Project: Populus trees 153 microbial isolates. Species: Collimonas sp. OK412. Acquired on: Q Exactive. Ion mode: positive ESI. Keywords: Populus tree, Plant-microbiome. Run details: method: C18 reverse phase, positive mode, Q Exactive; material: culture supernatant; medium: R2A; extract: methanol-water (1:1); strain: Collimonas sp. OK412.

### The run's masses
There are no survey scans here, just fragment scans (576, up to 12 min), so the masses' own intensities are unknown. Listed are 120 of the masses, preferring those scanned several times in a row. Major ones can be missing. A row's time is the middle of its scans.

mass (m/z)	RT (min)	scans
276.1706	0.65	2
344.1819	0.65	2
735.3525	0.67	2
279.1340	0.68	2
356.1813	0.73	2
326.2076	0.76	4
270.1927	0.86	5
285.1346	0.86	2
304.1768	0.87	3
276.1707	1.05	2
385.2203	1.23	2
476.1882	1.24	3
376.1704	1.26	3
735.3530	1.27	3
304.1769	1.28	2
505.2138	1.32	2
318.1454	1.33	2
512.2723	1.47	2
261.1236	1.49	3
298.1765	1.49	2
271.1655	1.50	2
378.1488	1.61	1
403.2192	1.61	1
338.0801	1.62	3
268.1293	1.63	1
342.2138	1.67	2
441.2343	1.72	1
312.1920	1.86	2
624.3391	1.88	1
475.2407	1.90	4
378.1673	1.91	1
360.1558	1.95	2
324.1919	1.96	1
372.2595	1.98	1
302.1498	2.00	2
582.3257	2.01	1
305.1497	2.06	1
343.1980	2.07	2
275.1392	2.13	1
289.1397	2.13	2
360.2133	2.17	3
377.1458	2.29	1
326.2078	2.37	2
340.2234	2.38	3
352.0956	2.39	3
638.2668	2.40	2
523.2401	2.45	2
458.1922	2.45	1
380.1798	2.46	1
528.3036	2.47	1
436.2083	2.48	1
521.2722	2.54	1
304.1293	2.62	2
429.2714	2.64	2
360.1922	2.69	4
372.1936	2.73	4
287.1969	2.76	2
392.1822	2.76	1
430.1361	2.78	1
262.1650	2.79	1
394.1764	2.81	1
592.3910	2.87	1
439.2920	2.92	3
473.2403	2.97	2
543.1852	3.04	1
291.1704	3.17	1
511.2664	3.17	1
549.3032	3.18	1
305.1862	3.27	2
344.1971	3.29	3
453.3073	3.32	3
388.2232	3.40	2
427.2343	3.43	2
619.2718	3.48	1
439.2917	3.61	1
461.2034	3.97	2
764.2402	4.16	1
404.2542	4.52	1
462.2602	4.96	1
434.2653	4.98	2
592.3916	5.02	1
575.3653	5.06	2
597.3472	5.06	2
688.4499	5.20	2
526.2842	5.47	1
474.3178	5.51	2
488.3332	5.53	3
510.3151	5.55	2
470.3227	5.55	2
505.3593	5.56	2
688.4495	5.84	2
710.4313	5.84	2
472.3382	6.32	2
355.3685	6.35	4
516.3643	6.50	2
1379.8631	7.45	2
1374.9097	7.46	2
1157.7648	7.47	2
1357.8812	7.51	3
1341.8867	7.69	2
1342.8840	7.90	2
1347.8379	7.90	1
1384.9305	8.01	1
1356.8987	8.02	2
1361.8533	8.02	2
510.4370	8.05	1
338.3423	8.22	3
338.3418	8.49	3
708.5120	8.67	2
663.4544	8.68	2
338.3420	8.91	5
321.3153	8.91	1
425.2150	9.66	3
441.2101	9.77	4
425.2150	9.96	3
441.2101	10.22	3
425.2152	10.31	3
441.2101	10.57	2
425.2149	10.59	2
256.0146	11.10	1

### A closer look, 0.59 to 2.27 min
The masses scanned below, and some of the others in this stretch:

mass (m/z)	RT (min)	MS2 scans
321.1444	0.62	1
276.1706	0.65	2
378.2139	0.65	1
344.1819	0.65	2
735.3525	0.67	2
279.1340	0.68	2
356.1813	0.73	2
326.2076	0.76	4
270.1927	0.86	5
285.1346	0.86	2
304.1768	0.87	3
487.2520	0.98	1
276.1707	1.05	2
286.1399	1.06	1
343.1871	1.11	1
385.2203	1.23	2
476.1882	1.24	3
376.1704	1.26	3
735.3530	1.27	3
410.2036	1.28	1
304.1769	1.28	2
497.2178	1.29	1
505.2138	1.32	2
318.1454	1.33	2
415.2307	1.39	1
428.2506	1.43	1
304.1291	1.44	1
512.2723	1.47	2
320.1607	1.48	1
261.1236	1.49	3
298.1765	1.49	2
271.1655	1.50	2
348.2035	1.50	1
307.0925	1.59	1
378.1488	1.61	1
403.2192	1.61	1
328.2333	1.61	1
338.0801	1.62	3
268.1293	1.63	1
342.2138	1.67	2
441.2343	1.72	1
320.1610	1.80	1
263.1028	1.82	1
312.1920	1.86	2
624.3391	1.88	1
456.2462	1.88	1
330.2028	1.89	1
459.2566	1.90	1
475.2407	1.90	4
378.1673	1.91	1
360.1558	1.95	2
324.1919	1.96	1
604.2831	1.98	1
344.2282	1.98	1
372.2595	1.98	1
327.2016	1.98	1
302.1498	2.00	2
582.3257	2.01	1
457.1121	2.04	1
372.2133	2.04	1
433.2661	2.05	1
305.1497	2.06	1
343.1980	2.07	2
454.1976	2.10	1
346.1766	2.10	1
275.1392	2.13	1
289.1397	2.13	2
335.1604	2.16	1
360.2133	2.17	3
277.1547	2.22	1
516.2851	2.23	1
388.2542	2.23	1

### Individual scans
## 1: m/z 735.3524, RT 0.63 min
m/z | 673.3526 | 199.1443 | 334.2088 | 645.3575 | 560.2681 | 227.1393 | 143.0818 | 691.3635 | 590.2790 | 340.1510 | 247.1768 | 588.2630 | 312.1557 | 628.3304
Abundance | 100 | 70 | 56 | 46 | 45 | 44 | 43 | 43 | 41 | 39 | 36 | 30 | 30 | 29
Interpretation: Losses from the precursor: CO2 to 691.3635. Fragments with one fitting formula: 143.0818 C6H11N2O2+.

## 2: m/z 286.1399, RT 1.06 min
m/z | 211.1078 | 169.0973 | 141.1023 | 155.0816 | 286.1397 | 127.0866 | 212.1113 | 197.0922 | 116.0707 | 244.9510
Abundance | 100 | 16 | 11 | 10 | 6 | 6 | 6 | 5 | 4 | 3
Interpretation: Likely formula C12H19N3O5 ([M+H]+, ion C12H20N3O5+). (p = 0.76).
Fragment ions:
- 127.0866: C6H11N2O+
- 141.1023: C7H13N2O+
- 155.0816: C7H11N2O2+
- 169.0973: C8H13N2O2+
- 197.0922: C9H13N2O3+
- 211.1078: C10H15N2O3+
- 286.1397: C12H20N3O5+ (precursor)

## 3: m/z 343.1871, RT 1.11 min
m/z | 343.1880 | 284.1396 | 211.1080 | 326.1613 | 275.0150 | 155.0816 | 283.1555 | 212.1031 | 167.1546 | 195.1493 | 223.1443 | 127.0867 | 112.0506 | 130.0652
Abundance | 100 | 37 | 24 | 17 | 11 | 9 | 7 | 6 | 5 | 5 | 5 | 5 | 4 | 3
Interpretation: Likely formula C17H22N6O2 ([M+H]+, ion C17H23N6O2+). (p = 0.96).
Fragment ions:
- 112.0506: C4H6N3O+
- 127.0867: C6H11N2O+
- 130.0652: C9H8N+
- 155.0816: C7H11N2O2+
- 167.1546: C10H19N2+
- 195.1493: C11H19N2O+
- 223.1443: C12H19N2O2+
- 283.1555: C16H19N4O+
- 284.1396: C16H18N3O2+
- 326.1613: C17H20N5O2+
- 343.1880: C17H23N6O2+ (precursor)

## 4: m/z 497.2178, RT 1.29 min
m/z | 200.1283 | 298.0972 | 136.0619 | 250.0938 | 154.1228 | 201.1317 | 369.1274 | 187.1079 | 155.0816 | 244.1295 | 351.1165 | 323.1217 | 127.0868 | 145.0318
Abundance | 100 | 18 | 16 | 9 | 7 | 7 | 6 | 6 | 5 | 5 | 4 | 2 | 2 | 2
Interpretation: Fragments with one fitting formula: 155.0816 C7H11N2O2+, 154.1228 C9H16NO+, 136.0619 C5H6N5+. Possible markers: 136.0619 (protonated adenine). Ranked ion formulas (unconfirmed): C21H33N6O6S+ 0.23.

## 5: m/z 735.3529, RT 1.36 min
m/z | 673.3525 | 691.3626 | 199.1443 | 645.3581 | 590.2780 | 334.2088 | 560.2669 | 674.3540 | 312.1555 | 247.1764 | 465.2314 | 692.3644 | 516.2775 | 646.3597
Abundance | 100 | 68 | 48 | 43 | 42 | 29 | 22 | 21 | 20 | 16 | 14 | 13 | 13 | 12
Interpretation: Losses from the precursor: CO2 to 691.3626.

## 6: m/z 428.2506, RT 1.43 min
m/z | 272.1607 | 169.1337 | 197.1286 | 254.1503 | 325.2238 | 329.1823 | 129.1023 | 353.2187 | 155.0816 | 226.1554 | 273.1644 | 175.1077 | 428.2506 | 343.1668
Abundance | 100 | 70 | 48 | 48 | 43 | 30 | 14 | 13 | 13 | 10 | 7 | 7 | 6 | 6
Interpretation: Likely formula C19H33N5O6 ([M+H]+, ion C19H34N5O6+). (p = 0.98). Class: Polypeptides.
Fragment ions:
- 129.1023: C6H13N2O+
- 155.0816: C7H11N2O2+
- 169.1337: C9H17N2O+
- 175.1077: C7H15N2O3+
- 197.1286: C10H17N2O2+
- 226.1554: C11H20N3O2+
- 254.1503: C12H20N3O3+
- 272.1607: C12H22N3O4+
- 325.2238: C16H29N4O3+
- 329.1823: C14H25N4O5+
- 353.2187: C17H29N4O4+
- 428.2506: C19H34N5O6+ (precursor)
Ranked candidates for C19H33N5O6 [M+H]+:
- CC(C)C(N)C(=O)NCC(=O)N1CCCC1C(=O)NC(C(=O)NCC(=O)O)C(C)C (in silico): 0.16
- CC(C)C(N)C(=O)N1CCCC1C(=O)NCC(=O)NC(C(=O)NCC(=O)O)C(C)C: 0.05
- something else: 0.79

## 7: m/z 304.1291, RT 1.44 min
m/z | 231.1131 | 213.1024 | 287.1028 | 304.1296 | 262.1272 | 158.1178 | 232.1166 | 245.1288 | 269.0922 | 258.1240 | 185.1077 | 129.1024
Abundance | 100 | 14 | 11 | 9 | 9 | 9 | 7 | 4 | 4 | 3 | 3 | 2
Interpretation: Likely formula C15H17N3O4 ([M+H]+, ion C15H18N3O4+). (p = 0.83).
Fragment ions:
- 213.1024: C13H13N2O+
- 231.1131: C13H15N2O2+
- 287.1028: C15H15N2O4+
- 304.1296: C15H18N3O4+ (precursor)

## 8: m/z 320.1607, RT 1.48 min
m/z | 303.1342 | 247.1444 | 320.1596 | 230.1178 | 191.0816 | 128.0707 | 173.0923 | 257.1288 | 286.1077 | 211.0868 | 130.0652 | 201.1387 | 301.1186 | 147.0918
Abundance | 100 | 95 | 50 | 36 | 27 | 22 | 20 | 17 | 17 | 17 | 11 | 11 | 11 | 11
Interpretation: Likely formula C16H21N3O4 ([M+H]+, ion C16H22N3O4+). (p = 0.93).
Fragment ions:
- 128.0707: C6H10NO2+
- 130.0652: C9H8N+
- 147.0918: C9H11N2+
- 173.0923: C7H13N2O3+
- 191.0816: C10H11N2O2+
- 201.1387: C13H17N2+
- 211.0868: C13H11N2O+
- 230.1178: C14H16NO2+
- 247.1444: C14H19N2O2+
- 257.1288: C15H17N2O2+
- 303.1342: C16H19N2O4+
- 320.1596: C16H22N3O4+ (precursor)

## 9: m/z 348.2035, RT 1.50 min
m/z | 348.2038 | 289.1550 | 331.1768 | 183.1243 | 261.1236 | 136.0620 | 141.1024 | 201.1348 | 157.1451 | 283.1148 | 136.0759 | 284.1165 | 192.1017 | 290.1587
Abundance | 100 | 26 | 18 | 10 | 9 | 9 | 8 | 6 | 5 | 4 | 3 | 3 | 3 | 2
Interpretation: Formula only (level 4): C17H25N5O3, [M+H]+.
Fragment ions:
- 136.0620: C5H6N5+
- 136.0759: C8H10NO+
- 141.1024: C7H13N2O+
- 157.1451: C7H17N4+
- 183.1243: C8H15N4O+
- 192.1017: C11H14NO2+
- 201.1348: C8H17N4O2+
- 261.1236: C14H17N2O3+
- 289.1550: C16H21N2O3+
- 331.1768: C17H23N4O3+
- 348.2038: C17H26N5O3+ (precursor)

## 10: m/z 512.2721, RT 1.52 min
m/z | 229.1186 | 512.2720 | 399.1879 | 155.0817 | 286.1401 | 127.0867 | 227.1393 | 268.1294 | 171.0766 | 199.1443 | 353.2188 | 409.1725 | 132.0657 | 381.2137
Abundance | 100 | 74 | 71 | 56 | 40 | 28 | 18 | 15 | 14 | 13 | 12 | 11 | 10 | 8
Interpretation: Likely formula C23H37N5O8 ([M+H]+, ion C23H38N5O8+). (p = 0.96).
Fragment ions:
- 127.0867: C6H11N2O+
- 132.0657: C5H10NO3+
- 155.0817: C7H11N2O2+
- 171.0766: C7H11N2O3+
- 199.1443: C10H19N2O2+
- 227.1393: C11H19N2O3+
- 229.1186: C10H17N2O4+
- 268.1294: C12H18N3O4+
- 286.1401: C12H20N3O5+
- 353.2188: C17H29N4O4+
- 381.2137: C18H29N4O5+
- 399.1879: C17H27N4O7+
- 409.1725: C18H25N4O7+
- 512.2720: C23H38N5O8+ (precursor)

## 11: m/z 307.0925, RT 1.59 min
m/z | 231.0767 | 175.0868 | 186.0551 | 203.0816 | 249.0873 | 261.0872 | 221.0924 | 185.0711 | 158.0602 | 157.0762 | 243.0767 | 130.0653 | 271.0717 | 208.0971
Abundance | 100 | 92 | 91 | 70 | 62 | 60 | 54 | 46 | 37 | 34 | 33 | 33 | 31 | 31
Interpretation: Likely formula C14H14N2O6 ([M+H]+, ion C14H15N2O6+). (p = 0.81).
Fragment ions:
- 130.0653: C9H8N+
- 157.0762: C10H9N2+
- 158.0602: C10H8NO+
- 175.0868: C10H11N2O+
- 185.0711: C11H9N2O+
- 186.0551: C11H8NO2+
- 203.0816: C11H11N2O2+
- 208.0971: C11H14NO3+
- 221.0924: C11H13N2O3+
- 231.0767: C12H11N2O3+
- 243.0767: C13H11N2O3+
- 249.0873: C12H13N2O4+
- 261.0872: C13H13N2O4+
- 271.0717: C14H11N2O4+

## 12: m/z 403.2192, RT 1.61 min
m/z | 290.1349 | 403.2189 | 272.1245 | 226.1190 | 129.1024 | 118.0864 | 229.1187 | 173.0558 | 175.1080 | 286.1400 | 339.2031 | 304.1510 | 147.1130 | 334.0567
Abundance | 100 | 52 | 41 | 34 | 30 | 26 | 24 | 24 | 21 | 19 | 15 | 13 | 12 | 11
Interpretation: Likely formula C17H30N4O7 ([M+H]+, ion C17H31N4O7+). (p = 0.98). Class: Polypeptides.
Fragment ions:
- 118.0864: C5H12NO2+
- 129.1024: C6H13N2O+
- 147.1130: C6H15N2O2+
- 173.0558: C6H9N2O4+
- 175.1080: C7H15N2O3+
- 226.1190: C10H16N3O3+
- 229.1187: C10H17N2O4+
- 272.1245: C11H18N3O5+
- 286.1400: C12H20N3O5+
- 290.1349: C11H20N3O6+
- 304.1510: C12H22N3O6+
- 339.2031: C16H27N4O4+
- 403.2189: C17H31N4O7+ (precursor)

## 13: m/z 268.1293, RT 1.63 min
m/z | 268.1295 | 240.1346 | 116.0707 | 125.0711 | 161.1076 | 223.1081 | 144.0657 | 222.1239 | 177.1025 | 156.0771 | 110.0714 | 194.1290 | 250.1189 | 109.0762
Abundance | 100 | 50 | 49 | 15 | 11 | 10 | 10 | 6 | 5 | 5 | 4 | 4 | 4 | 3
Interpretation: Likely formula C12H17N3O4 ([M+H]+, ion C12H18N3O4+). (p = 0.84). Class: Carboxylic acids and derivatives.
Fragment ions:
- 109.0762: C6H9N2+
- 110.0714: C5H8N3+
- 116.0707: C5H10NO2+
- 125.0711: C6H9N2O+
- 144.0657: C6H10NO3+
- 156.0771: C6H10N3O2+
- 161.1076: C10H13N2+
- 177.1025: C10H13N2O+
- 194.1290: C10H16N3O+
- 222.1239: C11H16N3O2+
- 223.1081: C11H15N2O3+
- 240.1346: C11H18N3O3+
- 250.1189: C12H16N3O3+
- 268.1295: C12H18N3O4+ (precursor)

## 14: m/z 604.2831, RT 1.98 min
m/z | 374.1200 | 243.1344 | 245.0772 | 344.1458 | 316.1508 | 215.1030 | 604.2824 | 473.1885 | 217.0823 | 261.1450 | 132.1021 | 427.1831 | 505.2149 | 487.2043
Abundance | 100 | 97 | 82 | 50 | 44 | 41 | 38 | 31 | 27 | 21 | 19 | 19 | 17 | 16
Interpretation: Likely formula C25H41N5O12 ([M+H]+, ion C25H42N5O12+). (p = 1.00). Class: Carboxylic acids and derivatives.
Fragment ions:
- 132.1021: C6H14NO2+
- 215.1030: C9H15N2O4+
- 217.0823: C8H13N2O5+
- 243.1344: C11H19N2O4+
- 245.0772: C9H13N2O6+
- 261.1450: C11H21N2O5+
- 316.1508: C13H22N3O6+
- 344.1458: C14H22N3O7+
- 374.1200: C14H20N3O9+
- 427.1831: C18H27N4O8+
- 473.1885: C19H29N4O10+
- 487.2043: C20H31N4O10+
- 505.2149: C20H33N4O11+
- 604.2824: C25H42N5O12+ (precursor)

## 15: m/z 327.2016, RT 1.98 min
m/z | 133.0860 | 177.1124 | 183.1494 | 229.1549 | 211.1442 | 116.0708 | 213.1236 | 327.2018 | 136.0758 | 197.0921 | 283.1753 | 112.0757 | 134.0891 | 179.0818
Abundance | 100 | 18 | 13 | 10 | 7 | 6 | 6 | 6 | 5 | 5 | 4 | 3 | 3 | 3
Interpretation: [M+H]+ of C14H30O8: heptaethylene glycol, OCCOCCOCCOCCOCCOCCOCCO, or an isomer much like it. (p = 0.98). Class: Organooxygen compounds.
Fragment ions:
- 133.0860: C6H13O3+
- 177.1124: C8H17O4+
- 283.1753: C12H27O7+
- 327.2018: C14H31O8+ (precursor)
Ranked candidates for C14H30O8 [M+H]+:
- heptaethylene glycol, OCCOCCOCCOCCOCCOCCOCCO: 0.42
- something else: 0.58

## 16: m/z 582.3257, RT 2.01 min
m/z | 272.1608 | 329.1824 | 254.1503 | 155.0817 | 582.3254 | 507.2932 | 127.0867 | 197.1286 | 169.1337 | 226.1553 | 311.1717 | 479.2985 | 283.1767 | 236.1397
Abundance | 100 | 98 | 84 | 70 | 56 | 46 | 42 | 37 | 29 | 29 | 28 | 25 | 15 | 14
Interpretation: Likely formula C26H43N7O8 ([M+H]+, ion C26H44N7O8+). (p = 0.92). Class: Polypeptides.
Fragment ions:
- 127.0867: C6H11N2O+
- 155.0817: C7H11N2O2+
- 169.1337: C9H17N2O+
- 197.1286: C10H17N2O2+
- 226.1553: C11H20N3O2+
- 236.1397: C12H18N3O2+
- 254.1503: C12H20N3O3+
- 272.1608: C12H22N3O4+
- 283.1767: C13H23N4O3+
- 311.1717: C14H23N4O4+
- 329.1824: C14H25N4O5+
- 479.2985: C23H39N6O5+
- 507.2932: C24H39N6O6+
- 582.3254: C26H44N7O8+ (precursor)

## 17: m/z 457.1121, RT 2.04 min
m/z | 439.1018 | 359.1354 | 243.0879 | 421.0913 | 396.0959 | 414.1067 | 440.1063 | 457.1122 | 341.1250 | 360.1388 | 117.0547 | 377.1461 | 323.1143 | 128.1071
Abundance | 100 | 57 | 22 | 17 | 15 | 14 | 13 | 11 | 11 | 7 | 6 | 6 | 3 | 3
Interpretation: [M+H]+ of C17H21N4O9P. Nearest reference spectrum flavin mononucleotide, Cc1cc2nc3c(O)nc(=O)nc-3n(CC(O)C(O)C(O)COP(=O)(O)O)c2cc1C; the fit is partial, so an isomer is as likely. (Nucleosides, nucleotides, and analogues / Flavin nucleotides).
Fragment ions:
- 243.0879: C12H11N4O2+
- 359.1354: C17H19N4O5+
- 396.0959: C16H19N3O7P+
- 421.0913: C17H18N4O7P+
- 439.1018: C17H20N4O8P+
- 457.1122: C17H22N4O9P+ (precursor)

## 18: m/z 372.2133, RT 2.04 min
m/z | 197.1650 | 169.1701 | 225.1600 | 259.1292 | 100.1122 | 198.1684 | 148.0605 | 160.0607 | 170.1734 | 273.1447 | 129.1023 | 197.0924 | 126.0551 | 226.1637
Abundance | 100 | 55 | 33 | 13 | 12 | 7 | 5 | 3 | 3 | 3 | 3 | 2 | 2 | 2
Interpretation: Likely formula C17H29N3O6 ([M+H]+, ion C17H30N3O6+). (p = 0.96).
Fragment ions:
- 100.1122: C6H14N+
- 148.0605: C5H10NO4+
- 169.1701: C10H21N2+
- 197.1650: C11H21N2O+
- 225.1600: C12H21N2O2+
- 259.1292: C11H19N2O5+

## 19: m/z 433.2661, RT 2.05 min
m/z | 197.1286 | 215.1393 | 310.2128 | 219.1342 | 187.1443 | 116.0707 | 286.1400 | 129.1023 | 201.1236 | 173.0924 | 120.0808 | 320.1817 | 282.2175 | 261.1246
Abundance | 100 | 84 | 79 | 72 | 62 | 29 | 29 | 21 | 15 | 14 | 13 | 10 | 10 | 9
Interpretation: Likely formula C19H36N4O7 ([M+H]+, ion C19H37N4O7+). (p = 0.98). Class: Polypeptides.
Fragment ions:
- 116.0707: C5H10NO2+
- 120.0808: C8H10N+
- 129.1023: C6H13N2O+
- 173.0924: C7H13N2O3+
- 187.1443: C9H19N2O2+
- 197.1286: C10H17N2O2+
- 201.1236: C9H17N2O3+
- 215.1393: C10H19N2O3+
- 219.1342: C9H19N2O4+
- 282.2175: C15H28N3O2+
- 286.1400: C12H20N3O5+
- 310.2128: C16H28N3O3+
- 320.1817: C13H26N3O6+

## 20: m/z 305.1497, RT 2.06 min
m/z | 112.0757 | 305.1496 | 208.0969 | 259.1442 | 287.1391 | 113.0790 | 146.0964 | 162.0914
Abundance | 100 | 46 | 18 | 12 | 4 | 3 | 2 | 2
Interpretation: Ion formula C16H21N2O4+; adduct and structure open. (p = 0.98). Class: Carboxylic acids and derivatives.
Fragment ions:
- 112.0757: C6H10NO+
- 208.0969: C11H14NO3+
- 259.1442: C15H19N2O2+
- 287.1391: C16H19N2O3+
- 305.1496: C16H21N2O4+ (precursor)

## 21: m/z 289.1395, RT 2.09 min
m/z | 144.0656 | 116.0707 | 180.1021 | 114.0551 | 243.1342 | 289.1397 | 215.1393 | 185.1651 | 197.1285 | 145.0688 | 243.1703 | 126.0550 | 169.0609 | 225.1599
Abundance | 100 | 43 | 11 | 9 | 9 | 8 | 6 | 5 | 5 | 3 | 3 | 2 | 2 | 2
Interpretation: Likely formula C12H20N2O6 ([M+H]+, ion C12H21N2O6+). (p = 0.99). Class: Carboxylic acids and derivatives.
Fragment ions:
- 114.0551: C5H8NO2+
- 116.0707: C5H10NO2+
- 144.0656: C6H10NO3+
- 180.1021: C10H14NO2+
- 197.1285: C10H17N2O2+
- 215.1393: C10H19N2O3+
- 243.1342: C11H19N2O4+
- 289.1397: C12H21N2O6+ (precursor)

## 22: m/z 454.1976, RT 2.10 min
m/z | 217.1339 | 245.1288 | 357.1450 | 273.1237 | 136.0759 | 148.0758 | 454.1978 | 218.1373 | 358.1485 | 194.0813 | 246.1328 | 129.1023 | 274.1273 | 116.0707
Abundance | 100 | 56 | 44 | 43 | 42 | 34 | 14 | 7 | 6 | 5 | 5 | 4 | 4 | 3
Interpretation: Likely formula C24H27N3O6 ([M+H]+, ion C24H28N3O6+). (p = 0.97). Class: Carboxylic acids and derivatives.
Fragment ions:
- 136.0759: C8H10NO+
- 148.0758: C9H10NO+
- 194.0813: C10H12NO3+
- 217.1339: C13H17N2O+
- 245.1288: C14H17N2O2+
- 273.1237: C15H17N2O3+
- 357.1450: C19H21N2O5+
- 454.1978: C24H28N3O6+ (precursor)

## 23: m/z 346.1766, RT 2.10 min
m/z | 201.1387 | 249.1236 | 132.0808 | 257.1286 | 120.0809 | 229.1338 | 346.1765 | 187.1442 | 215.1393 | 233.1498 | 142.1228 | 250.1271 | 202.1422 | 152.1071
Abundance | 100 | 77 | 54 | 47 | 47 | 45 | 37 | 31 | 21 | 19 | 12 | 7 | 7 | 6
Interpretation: Ion formula probably C18H24N3O4+. This ion alone may not settle the call. (p = 0.79).
Fragment ions:
- 120.0809: C8H10N+
- 132.0808: C9H10N+
- 142.1228: C8H16NO+
- 152.1071: C9H14NO+
- 187.1442: C9H19N2O2+
- 201.1387: C13H17N2+
- 215.1393: C10H19N2O3+
- 229.1338: C14H17N2O+
- 249.1236: C13H17N2O3+
- 257.1286: C15H17N2O2+
- 346.1765: C18H24N3O4+ (precursor)

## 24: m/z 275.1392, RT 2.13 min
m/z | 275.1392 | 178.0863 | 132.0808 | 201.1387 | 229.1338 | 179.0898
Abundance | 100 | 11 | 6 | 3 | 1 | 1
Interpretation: Likely formula C15H18N2O3 ([M+H]+, ion C15H19N2O3+). (p = 0.90).
Fragment ions:
- 132.0808: C9H10N+
- 178.0863: C10H12NO2+
- 201.1387: C13H17N2+
- 229.1338: C14H17N2O+
- 275.1392: C15H19N2O3+ (precursor)
Ranked candidates for C15H18N2O3 [M+H]+:
- O=C(O)C1Cc2ccccc2CN1C(=O)C1CCCN1: 0.16
- O=C(O)C1c2ccccc2CCN1C(=O)C1CCCN1: 0.05
- O=C(O)C1CCCN1C(=O)C1Cc2ccccc2CN1: 0.03
- something else: 0.76

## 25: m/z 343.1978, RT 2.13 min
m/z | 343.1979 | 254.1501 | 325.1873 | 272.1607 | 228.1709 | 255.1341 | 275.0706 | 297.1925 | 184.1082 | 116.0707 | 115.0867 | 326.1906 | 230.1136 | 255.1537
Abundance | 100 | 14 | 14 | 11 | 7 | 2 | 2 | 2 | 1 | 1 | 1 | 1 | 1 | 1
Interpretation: Ion formula probably C15H27N4O5+. (p = 0.81).
Fragment ions:
- 115.0867: C5H11N2O+
- 116.0707: C5H10NO2+
- 184.1082: C8H14N3O2+
- 228.1709: C11H22N3O2+
- 230.1136: C9H16N3O4+
- 254.1501: C12H20N3O3+
- 255.1341: C12H19N2O4+
- 272.1607: C12H22N3O4+
- 297.1925: C14H25N4O3+
- 325.1873: C15H25N4O4+
- 343.1979: C15H27N4O5+ (precursor)

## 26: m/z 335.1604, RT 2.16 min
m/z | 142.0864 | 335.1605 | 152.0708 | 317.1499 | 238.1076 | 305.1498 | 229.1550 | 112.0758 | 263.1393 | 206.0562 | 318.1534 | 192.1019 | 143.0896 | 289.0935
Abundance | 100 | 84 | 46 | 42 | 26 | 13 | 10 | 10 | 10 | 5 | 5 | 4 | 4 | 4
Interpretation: Likely formula C17H22N2O5 ([M+H]+, ion C17H23N2O5+). (p = 0.99). Class: Carboxylic acids and derivatives.
Fragment ions:
- 112.0758: C6H10NO+
- 142.0864: C7H12NO2+
- 152.0708: C8H10NO2+
- 192.1019: C11H14NO2+
- 238.1076: C12H16NO4+
- 263.1393: C14H19N2O3+
- 305.1498: C16H21N2O4+
- 317.1499: C17H21N2O4+
- 335.1605: C17H23N2O5+ (precursor)

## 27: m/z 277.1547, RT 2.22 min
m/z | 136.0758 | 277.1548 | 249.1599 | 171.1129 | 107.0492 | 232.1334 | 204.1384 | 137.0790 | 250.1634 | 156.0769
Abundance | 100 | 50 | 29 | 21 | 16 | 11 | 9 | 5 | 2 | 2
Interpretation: Formula C15H20N2O3, ion [M+H]+. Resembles Cyclo(Tyr-Leu) (CC(C)CC1NC(=O)C(Cc2ccc(O)cc2)NC1=O) but not peak for peak; possibly an isomer. Belongs to Carboxylic acids and derivatives.
Fragment ions:
- 107.0492: C7H7O+
- 136.0758: C8H10NO+
- 171.1129: C8H15N2O2+
- 232.1334: C14H18NO2+
- 249.1599: C14H21N2O2+
- 277.1548: C15H21N2O3+ (precursor)

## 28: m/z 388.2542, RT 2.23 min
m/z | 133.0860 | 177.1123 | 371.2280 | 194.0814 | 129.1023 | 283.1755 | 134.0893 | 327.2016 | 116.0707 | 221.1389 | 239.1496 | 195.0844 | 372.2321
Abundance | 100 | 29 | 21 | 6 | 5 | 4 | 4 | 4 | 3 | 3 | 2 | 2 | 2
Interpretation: [M+NH4]+ of C16H34O9: Octaethylene glycol, OCCOCCOCCOCCOCCOCCOCCOCCO. (p = 0.90). Class: Organooxygen compounds.
Fragment ions:
- 133.0860: C6H13O3+ from *CCOCCOCCO
- 177.1123: C8H17O4+ from *CCOCCOCCOCCO
- 194.0814: C10H12NO3+
- 283.1755: C12H27O7+ from *OCCOCCOCCOCCOCCOCCO
- 371.2280: C16H35O9+
Ranked candidates for C16H34O9 [M+NH4]+:
- Octaethylene glycol, OCCOCCOCCOCCOCCOCCOCCOCCO: 0.90
- something else: 0.10

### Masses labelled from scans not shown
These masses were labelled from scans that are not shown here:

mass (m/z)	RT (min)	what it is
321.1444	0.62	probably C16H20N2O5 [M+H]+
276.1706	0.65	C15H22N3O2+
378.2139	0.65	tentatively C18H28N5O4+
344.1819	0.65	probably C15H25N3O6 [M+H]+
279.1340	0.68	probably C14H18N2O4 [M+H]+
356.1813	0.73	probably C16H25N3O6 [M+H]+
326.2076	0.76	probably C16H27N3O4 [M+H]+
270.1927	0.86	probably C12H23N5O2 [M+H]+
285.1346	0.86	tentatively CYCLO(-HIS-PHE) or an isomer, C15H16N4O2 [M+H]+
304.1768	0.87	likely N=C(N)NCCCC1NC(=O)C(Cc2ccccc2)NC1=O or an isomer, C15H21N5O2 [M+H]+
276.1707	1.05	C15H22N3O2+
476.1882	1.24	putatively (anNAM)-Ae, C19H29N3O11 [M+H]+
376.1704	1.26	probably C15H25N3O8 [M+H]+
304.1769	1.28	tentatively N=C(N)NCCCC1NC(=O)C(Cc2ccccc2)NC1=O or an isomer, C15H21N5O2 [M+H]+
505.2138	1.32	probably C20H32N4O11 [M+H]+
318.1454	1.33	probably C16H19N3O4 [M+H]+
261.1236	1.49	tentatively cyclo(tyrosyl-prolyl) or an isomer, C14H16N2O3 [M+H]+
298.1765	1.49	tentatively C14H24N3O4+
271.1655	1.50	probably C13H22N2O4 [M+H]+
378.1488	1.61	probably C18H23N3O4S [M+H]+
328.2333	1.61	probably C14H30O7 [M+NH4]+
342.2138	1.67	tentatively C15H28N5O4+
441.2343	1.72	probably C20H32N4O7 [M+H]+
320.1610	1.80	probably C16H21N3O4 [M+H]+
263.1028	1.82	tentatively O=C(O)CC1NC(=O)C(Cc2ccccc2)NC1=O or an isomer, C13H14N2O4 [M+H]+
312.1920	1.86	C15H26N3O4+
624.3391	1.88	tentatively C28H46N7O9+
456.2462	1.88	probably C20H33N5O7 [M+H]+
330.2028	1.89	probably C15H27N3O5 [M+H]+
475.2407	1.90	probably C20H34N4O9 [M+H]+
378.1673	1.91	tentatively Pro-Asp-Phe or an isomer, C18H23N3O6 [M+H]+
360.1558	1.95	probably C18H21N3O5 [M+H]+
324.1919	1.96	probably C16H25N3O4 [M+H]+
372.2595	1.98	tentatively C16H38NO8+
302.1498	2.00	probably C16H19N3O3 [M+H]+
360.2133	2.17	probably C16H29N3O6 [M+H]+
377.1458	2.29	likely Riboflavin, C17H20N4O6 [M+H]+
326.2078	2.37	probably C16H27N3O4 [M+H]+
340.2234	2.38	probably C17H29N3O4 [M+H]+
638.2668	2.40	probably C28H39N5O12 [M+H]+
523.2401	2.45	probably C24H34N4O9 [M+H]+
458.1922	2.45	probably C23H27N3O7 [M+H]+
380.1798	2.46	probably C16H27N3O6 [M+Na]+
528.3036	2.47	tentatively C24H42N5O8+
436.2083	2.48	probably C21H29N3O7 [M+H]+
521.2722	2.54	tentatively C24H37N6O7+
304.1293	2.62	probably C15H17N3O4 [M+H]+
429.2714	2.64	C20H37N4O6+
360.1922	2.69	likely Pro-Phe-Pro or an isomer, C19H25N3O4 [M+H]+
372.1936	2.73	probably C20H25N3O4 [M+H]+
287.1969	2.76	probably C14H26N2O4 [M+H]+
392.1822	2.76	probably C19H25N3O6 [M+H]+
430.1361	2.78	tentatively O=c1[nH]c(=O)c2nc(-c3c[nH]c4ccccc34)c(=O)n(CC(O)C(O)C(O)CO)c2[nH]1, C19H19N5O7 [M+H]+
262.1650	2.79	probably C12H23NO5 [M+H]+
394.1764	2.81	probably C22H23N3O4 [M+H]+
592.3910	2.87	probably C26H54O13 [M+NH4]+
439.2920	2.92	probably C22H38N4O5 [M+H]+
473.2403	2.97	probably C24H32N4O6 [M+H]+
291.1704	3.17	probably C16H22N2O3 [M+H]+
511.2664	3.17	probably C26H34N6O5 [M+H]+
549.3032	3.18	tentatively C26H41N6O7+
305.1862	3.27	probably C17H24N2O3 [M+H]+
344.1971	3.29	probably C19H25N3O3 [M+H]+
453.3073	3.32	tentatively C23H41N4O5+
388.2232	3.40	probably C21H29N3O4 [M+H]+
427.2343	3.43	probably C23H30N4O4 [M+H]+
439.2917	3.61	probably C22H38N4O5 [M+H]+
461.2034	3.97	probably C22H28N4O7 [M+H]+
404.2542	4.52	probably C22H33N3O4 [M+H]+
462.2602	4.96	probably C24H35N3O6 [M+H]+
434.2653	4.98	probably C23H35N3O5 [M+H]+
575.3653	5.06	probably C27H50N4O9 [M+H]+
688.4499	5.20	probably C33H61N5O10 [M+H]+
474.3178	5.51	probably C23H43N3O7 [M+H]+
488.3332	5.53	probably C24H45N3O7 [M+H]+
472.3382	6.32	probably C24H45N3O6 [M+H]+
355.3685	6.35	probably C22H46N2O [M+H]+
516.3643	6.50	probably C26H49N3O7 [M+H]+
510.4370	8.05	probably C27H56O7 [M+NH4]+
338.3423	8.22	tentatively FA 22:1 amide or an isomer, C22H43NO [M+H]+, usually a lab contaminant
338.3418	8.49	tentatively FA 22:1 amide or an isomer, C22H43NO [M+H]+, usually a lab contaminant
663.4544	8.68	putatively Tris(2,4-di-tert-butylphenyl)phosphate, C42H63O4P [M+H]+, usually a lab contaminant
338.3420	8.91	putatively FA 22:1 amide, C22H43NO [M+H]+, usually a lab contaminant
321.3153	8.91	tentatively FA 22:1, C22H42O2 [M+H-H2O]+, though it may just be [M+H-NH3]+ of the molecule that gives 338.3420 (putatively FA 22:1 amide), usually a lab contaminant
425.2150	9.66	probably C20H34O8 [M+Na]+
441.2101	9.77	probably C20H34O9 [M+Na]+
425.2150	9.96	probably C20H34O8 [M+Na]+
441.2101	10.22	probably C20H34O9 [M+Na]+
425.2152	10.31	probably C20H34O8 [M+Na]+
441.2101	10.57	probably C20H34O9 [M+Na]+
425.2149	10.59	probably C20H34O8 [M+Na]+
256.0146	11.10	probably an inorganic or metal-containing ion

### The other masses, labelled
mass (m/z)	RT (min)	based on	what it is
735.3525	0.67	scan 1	not assigned
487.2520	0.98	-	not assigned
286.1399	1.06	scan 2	probably C12H19N3O5 [M+H]+
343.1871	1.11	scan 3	probably C17H22N6O2 [M+H]+
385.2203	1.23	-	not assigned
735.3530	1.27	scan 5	not assigned
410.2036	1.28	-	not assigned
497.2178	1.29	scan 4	not assigned
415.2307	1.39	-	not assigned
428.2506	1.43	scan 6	probably C19H33N5O6 [M+H]+
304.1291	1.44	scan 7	probably C15H17N3O4 [M+H]+
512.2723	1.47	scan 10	probably C23H37N5O8 [M+H]+
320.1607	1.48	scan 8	probably C16H21N3O4 [M+H]+
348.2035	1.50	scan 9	probably C17H25N5O3 [M+H]+
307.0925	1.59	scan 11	probably C14H14N2O6 [M+H]+
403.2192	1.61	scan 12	probably C17H30N4O7 [M+H]+
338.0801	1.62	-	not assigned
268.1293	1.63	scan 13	probably C12H17N3O4 [M+H]+
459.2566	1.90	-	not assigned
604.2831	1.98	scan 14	probably C25H41N5O12 [M+H]+
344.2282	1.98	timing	probably [M+NH4]+ of the molecule that gives 327.2016 (heptaethylene glycol or an isomer), usually a lab contaminant
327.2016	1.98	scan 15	heptaethylene glycol or an isomer, C14H30O8 [M+H]+, usually a lab contaminant
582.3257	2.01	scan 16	probably C26H43N7O8 [M+H]+
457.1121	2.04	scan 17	tentatively flavin mononucleotide or an isomer, C17H21N4O9P [M+H]+
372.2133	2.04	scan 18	probably C17H29N3O6 [M+H]+
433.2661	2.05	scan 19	probably C19H36N4O7 [M+H]+
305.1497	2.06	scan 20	C16H21N2O4+
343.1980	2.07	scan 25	tentatively C15H27N4O5+
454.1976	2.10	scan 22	probably C24H27N3O6 [M+H]+
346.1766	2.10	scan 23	tentatively C18H24N3O4+
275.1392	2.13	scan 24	probably C15H18N2O3 [M+H]+
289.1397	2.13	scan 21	probably C12H20N2O6 [M+H]+
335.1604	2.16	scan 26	probably C17H22N2O5 [M+H]+
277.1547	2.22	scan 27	tentatively Cyclo(Tyr-Leu) or an isomer, C15H20N2O3 [M+H]+
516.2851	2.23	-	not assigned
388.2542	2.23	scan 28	Octaethylene glycol, C16H34O9 [M+NH4]+, usually a lab contaminant
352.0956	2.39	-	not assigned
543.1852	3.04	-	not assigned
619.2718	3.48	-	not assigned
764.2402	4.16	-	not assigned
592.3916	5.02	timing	probably [M+NH4]+ of the molecule that gives 575.3653 (C27H50N4O9)
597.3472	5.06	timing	probably [M+Na]+ of the molecule that gives 575.3653 (C27H50N4O9)
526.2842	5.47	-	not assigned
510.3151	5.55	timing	probably [M+Na]+ of the molecule that gives 488.3332 (C24H45N3O7)
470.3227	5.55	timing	probably [M+H-H2O]+ of the molecule that gives 488.3332 (C24H45N3O7)
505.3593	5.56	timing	probably [M+NH4]+ of the molecule that gives 488.3332 (C24H45N3O7)
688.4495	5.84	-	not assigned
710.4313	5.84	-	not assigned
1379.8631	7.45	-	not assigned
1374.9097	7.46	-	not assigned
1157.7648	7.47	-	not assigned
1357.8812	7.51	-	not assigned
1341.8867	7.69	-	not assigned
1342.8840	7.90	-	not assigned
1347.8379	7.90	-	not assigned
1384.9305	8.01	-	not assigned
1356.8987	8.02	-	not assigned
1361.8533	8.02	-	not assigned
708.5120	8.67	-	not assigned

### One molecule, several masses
- At 1.98 min, 2 masses probably come from one molecule, heptaethylene glycol or an isomer (C14H30O8), usually a lab contaminant: 327.2016 [M+H]+ and 344.2282 [M+NH4]+.
- At 5.06 min, 3 masses probably come from one molecule, C27H50N4O9: 575.3653 [M+H]+, 597.3472 [M+Na]+ and 592.3916 [M+NH4]+.
- At 5.53 min, 4 masses probably come from one molecule, C24H45N3O7: 488.3332 [M+H]+, 510.3151 [M+Na]+, 505.3593 [M+NH4]+ and 470.3227 [M+H-H2O]+.